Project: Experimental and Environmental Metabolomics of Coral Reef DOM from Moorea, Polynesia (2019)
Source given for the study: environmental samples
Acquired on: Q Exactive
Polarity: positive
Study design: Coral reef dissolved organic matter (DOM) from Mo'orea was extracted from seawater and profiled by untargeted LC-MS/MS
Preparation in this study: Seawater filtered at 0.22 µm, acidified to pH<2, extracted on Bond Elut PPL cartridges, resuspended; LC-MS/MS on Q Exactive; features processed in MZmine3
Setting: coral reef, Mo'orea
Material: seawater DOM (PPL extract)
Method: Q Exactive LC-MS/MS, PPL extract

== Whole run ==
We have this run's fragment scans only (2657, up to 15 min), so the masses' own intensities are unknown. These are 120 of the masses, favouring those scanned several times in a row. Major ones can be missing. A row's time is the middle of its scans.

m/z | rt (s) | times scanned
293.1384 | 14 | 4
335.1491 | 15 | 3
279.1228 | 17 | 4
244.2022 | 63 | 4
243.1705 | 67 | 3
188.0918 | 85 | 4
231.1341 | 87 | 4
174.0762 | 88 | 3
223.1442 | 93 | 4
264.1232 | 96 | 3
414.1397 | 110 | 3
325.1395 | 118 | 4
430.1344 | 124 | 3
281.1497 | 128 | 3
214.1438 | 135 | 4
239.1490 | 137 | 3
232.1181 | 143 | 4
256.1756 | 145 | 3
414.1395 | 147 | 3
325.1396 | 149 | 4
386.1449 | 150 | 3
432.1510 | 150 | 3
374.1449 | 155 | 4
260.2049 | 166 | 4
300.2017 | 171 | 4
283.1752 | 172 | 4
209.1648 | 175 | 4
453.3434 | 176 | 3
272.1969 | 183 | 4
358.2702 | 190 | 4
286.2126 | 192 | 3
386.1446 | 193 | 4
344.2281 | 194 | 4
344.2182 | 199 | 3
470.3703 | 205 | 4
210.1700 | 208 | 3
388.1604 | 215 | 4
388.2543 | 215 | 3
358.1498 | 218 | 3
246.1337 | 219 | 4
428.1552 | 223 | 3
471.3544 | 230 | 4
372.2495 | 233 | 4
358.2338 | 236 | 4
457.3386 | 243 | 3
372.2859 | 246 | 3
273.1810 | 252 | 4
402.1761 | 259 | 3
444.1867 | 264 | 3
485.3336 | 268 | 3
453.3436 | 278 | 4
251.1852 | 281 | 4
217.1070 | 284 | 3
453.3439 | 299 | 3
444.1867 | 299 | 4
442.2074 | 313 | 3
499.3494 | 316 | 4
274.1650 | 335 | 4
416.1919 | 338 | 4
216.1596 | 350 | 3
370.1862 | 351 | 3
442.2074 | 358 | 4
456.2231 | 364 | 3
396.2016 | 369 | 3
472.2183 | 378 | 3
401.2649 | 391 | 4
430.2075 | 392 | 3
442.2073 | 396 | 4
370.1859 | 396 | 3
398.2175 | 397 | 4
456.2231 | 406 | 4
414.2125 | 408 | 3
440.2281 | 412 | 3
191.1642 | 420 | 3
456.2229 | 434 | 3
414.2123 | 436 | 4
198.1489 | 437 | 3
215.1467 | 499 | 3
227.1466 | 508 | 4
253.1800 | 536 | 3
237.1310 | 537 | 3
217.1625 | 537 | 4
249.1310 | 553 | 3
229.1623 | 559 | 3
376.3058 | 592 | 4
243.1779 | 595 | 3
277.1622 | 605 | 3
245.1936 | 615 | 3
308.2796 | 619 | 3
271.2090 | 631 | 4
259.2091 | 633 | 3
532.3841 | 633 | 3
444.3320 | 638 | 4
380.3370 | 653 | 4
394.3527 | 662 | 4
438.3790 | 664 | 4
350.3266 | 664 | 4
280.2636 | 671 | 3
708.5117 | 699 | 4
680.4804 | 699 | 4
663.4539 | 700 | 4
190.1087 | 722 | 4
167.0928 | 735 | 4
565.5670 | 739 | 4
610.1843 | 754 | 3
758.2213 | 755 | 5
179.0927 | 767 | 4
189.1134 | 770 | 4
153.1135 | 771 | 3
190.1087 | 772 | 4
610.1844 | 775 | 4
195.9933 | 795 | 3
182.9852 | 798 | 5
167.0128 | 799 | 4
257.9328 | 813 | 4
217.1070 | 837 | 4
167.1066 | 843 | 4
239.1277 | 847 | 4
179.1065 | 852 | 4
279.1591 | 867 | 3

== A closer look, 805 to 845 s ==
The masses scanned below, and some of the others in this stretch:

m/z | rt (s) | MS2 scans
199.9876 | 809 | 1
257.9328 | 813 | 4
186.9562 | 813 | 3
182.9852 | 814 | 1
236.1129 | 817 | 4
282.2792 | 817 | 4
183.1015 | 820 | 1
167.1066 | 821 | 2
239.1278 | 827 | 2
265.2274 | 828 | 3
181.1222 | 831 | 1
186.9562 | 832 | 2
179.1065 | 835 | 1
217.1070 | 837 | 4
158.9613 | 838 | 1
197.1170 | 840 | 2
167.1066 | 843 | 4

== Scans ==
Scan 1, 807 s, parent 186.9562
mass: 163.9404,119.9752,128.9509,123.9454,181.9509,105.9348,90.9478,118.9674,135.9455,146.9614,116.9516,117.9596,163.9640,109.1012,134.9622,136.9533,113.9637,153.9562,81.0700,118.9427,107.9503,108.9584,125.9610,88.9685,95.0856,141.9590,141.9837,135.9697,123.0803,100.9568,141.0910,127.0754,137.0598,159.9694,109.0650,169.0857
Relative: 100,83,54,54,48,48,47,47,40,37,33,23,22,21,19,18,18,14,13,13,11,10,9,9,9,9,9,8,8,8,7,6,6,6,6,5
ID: Likely inorganic or metal-containing ion.

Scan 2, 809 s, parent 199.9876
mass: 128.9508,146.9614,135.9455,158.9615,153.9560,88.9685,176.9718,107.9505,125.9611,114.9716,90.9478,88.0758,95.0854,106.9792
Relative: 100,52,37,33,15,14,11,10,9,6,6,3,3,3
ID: Likely inorganic or metal-containing ion.

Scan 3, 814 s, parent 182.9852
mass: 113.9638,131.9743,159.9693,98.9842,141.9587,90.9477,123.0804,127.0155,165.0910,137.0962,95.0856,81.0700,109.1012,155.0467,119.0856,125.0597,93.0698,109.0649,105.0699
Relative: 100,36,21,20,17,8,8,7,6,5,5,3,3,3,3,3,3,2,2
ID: Probably not a sample metabolite as such: iron adduct ion, FeC5H7N2O2+. A better scan would help confirm this.

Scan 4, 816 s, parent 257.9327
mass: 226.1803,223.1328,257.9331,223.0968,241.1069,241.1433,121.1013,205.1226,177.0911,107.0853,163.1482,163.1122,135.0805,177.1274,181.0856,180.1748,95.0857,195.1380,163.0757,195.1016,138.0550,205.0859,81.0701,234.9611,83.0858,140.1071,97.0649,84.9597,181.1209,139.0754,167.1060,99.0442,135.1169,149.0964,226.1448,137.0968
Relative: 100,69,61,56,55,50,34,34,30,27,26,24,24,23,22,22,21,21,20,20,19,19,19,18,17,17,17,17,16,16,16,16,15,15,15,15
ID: No confident match or formula.

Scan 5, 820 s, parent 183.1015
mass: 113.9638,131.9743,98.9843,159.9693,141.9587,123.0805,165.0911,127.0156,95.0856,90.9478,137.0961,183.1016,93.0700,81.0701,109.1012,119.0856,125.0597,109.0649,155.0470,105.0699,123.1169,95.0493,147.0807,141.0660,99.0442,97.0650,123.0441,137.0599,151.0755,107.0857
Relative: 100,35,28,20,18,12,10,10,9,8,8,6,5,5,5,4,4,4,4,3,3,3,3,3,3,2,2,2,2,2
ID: C10H15O3+; most likely C10H14O3 as [M+H]+. No structure assigned. Some main peaks are unassigned, so the spectrum may be mixed.

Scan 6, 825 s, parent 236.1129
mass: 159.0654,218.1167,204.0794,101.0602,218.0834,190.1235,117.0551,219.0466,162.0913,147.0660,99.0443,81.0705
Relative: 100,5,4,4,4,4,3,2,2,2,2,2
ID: Likely triacetin, CC(=O)OCC(COC(C)=O)OC(C)=O (C9H14O6, [M+NH4]+).
Fragment ions:
  101.0602 C5H9O2+
  159.0654 C7H11O4+ (loss of C2H7NO2)
Structure candidates for C9H14O6 [M+NH4]+, most likely first:
  triacetin, CC(=O)OCC(COC(C)=O)OC(C)=O: 78%
  1,1-diacetyloxypropan-2-yl acetate, CC(=O)OC(C)C(OC(C)=O)OC(C)=O: 4%
  other: 18%

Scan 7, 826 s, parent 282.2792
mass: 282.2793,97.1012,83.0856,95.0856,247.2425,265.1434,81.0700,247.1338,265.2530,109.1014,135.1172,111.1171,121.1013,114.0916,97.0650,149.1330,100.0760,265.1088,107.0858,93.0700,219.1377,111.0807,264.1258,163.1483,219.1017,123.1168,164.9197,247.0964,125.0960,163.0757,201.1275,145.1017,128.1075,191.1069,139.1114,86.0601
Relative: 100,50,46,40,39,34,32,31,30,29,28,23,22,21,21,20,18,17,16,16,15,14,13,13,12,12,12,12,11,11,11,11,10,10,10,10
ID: A weak lead: FA 18:1 amide, C18H35NO, [M+H]+.
Fragment ions:
  81.0700 C6H9+
  83.0856 C6H11+
  86.0601 C4H8NO+
  93.0700 C7H9+
  95.0856 C7H11+
  97.0650 C6H9O+
  97.1012 C7H13+
  100.0760 C5H10NO+
  107.0858 C8H11+
  109.1014 C8H13+
  111.0807 C7H11O+
  111.1171 C8H15+
  114.0916 C6H12NO+
  121.1013 C9H13+
  123.1168 C9H15+
  125.0960 C8H13O+
  128.1075 C7H14NO+
  135.1172 C10H15+
  139.1114 C9H15O+
  149.1330 C11H17+
  247.2425 C18H31+ (loss of H2O + NH3)
  265.2530 C18H33O+ (loss of NH3)
  282.2793 precursor

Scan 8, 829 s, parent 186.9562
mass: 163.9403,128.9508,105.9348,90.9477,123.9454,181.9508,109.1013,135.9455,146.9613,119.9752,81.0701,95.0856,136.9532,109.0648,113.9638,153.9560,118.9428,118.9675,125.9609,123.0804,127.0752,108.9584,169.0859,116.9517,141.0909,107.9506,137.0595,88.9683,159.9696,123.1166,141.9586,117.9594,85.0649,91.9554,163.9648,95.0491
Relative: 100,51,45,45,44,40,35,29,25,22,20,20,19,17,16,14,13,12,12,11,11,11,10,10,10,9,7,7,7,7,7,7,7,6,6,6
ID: Likely inorganic or metal-containing ion.

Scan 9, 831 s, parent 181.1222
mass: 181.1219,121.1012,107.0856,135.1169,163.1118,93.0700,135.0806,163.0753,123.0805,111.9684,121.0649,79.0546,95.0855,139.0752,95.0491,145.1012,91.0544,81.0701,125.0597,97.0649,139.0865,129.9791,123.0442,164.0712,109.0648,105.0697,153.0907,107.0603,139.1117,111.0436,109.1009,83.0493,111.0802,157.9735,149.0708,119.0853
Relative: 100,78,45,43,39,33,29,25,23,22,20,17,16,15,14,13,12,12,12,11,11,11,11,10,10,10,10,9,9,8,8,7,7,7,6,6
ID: Likely Dihydroactinidiolide, CC1(C)CCCC2(C)OC(=O)C=C12 (C11H16O2, [M+H]+). Class: Benzofurans.
Fragment ions:
  79.0546 C6H7+
  81.0701 C6H9+
  83.0493 C5H7O+ (loss of C6H10O)
  91.0544 C7H7+ (loss of C4H10O2)
  93.0700 C7H9+ (loss of C4H8O2)
  95.0491 C6H7O+ (loss of C5H10O)
  95.0855 C7H11+ (loss of C4H6O2)
  97.0649 C6H9O+ (loss of C5H8O)
  105.0697 C8H9+ (loss of C3H8O2)
  107.0856 C8H11+ (loss of C3H6O2)
  109.0648 C7H9O+ (loss of C4H8O)
  109.1009 C8H13+ (loss of C3H4O2)
  111.0436 C6H7O2+ (loss of C5H10)
  111.0802 C7H11O+ (loss of C4H6O)
  119.0853 C9H11+ (loss of C2H6O2)
  121.0649 C8H9O+ (loss of C3H8O)
  121.1012 C9H13+ (loss of C2H4O2)
  123.0442 C7H7O2+ (loss of C4H10)
  123.0805 C8H11O+ (loss of C3H6O)
  125.0597 C7H9O2+ (loss of C4H8)
  135.0806 C9H11O+ (loss of C2H6O)
  135.1169 C10H15+ (loss of CH2O2)
  139.0752 C8H11O2+ (loss of C3H6)
  139.1117 C9H15O+ (loss of C2H2O)
  145.1012 C11H13+ (loss of 2 H2O)
  153.0907 C9H13O2+ (loss of C2H4)
  163.1118 C11H15O+ (loss of H2O)
  181.1219 precursor
Structure candidates for C11H16O2 [M+H]+, most likely first:
  Dihydroactinidiolide, CC1(C)CCCC2(C)OC(=O)C=C12: 77%
  other: 23%

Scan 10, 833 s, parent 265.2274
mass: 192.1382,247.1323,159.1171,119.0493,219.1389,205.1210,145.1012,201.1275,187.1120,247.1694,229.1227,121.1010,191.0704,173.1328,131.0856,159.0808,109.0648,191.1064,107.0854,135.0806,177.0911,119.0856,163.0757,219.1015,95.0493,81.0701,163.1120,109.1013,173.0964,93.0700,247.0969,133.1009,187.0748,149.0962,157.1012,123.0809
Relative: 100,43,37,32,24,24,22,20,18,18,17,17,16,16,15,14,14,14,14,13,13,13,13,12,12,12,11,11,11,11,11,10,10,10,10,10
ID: Best ion formula, uncertain: C16H29N2O+. The call may need more than this one scan.
Fragment ions:
  81.0701 C6H9+
  93.0700 C7H9+
  95.0493 C6H7O+
  107.0854 C8H11+
  109.0648 C7H9O+
  109.1013 C8H13+
  119.0493 C8H7O+
  119.0856 C9H11+
  121.1010 C9H13+
  123.0809 C8H11O+
  131.0856 C10H11+
  133.1009 C10H13+
  135.0806 C9H11O+
  145.1012 C11H13+
  149.0962 C10H13O+
  163.1120 C11H15O+
  173.1328 C13H17+
  192.1382 C12H18NO+ (loss of C4H11N)

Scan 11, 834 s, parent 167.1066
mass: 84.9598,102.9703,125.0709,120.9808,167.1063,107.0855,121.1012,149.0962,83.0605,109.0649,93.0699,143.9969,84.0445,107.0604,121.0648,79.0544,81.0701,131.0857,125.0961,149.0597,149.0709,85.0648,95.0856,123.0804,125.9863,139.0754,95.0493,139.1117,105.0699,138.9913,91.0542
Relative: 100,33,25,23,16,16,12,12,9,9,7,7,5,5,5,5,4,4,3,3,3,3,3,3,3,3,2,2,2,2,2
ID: C10H15O2+; most likely C10H14O2 as [M+H]+. No structure assigned. Some main peaks are unassigned, so the spectrum may be mixed.

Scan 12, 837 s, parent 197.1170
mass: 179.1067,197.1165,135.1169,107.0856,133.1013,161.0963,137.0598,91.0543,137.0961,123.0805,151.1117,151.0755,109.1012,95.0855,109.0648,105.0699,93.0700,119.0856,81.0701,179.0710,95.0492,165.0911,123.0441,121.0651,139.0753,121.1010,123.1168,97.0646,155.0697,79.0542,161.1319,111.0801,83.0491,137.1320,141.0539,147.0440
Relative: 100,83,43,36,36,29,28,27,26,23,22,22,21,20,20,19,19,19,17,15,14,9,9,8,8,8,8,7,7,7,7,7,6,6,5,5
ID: Tentatively Loliolide, CC1(C)CC(O)CC2(C)OC(=O)C=C12 (C11H16O3, [M+H]+).
Fragment ions:
  79.0542 C6H7+
  81.0701 C6H9+
  83.0491 C5H7O+
  91.0543 C7H7+
  93.0700 C7H9+
  95.0492 C6H7O+
  95.0855 C7H11+
  97.0646 C6H9O+
  105.0699 C8H9+ (loss of C3H8O3)
  107.0856 C8H11+ (loss of C3H6O3)
  109.0648 C7H9O+ (loss of C4H8O2)
  109.1012 C8H13+ (loss of C3H4O3)
  111.0801 C7H11O+ (loss of C4H6O2)
  119.0856 C9H11+ (loss of C2H6O3)
  121.0651 C8H9O+ (loss of C3H8O2)
  121.1010 C9H13+ (loss of C2H4O3)
  123.0441 C7H7O2+ (loss of C4H10O)
  123.0805 C8H11O+ (loss of C3H6O2)
  123.1168 C9H15+ (loss of C2H2O3)
  133.1013 C10H13+ (loss of CH2O2 + H2O)
  135.1169 C10H15+ (loss of CH2O3)
  137.0598 C8H9O2+ (loss of C3H8O)
  137.0961 C9H13O+ (loss of C2H4O2)
  139.0753 C8H11O2+ (loss of C3H6O)
  141.0539 C7H9O3+ (loss of C4H8)
  151.0755 C9H11O2+ (loss of C2H6O)
  151.1117 C10H15O+ (loss of CH2O2)
  155.0697 C8H11O3+ (loss of C3H6)
  161.0963 C11H13O+ (loss of 2 H2O)
  165.0911 C10H13O2+ (loss of CH4O)
  179.1067 C11H15O2+ (loss of H2O)
  197.1165 precursor
Structure candidates for C11H16O3 [M+H]+, most likely first:
  Loliolide, CC1(C)CC(O)CC2(C)OC(=O)C=C12: 53%
  other: 47%

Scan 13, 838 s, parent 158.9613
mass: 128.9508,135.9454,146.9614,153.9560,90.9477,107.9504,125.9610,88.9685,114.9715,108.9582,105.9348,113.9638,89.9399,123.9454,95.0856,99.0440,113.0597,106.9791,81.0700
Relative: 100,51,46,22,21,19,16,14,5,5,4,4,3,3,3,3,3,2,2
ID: Likely salt cluster ion.

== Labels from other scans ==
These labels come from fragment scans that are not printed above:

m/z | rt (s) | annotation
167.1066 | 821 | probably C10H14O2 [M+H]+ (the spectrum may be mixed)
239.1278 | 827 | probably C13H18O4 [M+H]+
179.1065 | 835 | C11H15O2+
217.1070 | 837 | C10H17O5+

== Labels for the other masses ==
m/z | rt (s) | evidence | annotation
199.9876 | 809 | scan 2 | probably an inorganic or metal-containing ion
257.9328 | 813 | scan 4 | unknown
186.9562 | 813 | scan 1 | probably an inorganic or metal-containing ion
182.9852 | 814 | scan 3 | probably an iron adduct ion
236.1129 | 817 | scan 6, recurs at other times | likely triacetin, C9H14O6 [M+NH4]+ (perhaps background, or a peak's tail)
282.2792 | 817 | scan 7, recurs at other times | tentatively FA 18:1 amide, C18H35NO [M+H]+, usually a lab contaminant (perhaps background, or a peak's tail)
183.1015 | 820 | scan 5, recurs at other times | probably C10H14O3 [M+H]+ (the spectrum may be mixed) (perhaps background, or a peak's tail)
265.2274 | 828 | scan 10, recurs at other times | tentatively C16H29N2O+ (perhaps background, or a peak's tail)
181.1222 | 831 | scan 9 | likely Dihydroactinidiolide, C11H16O2 [M+H]+
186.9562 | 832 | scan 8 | probably an inorganic or metal-containing ion
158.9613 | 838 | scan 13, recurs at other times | probably a salt cluster ion (perhaps background, or a peak's tail)
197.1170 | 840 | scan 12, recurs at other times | tentatively Loliolide, C11H16O3 [M+H]+ (perhaps background, or a peak's tail)
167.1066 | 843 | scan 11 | probably C10H14O2 [M+H]+ (the spectrum may be mixed)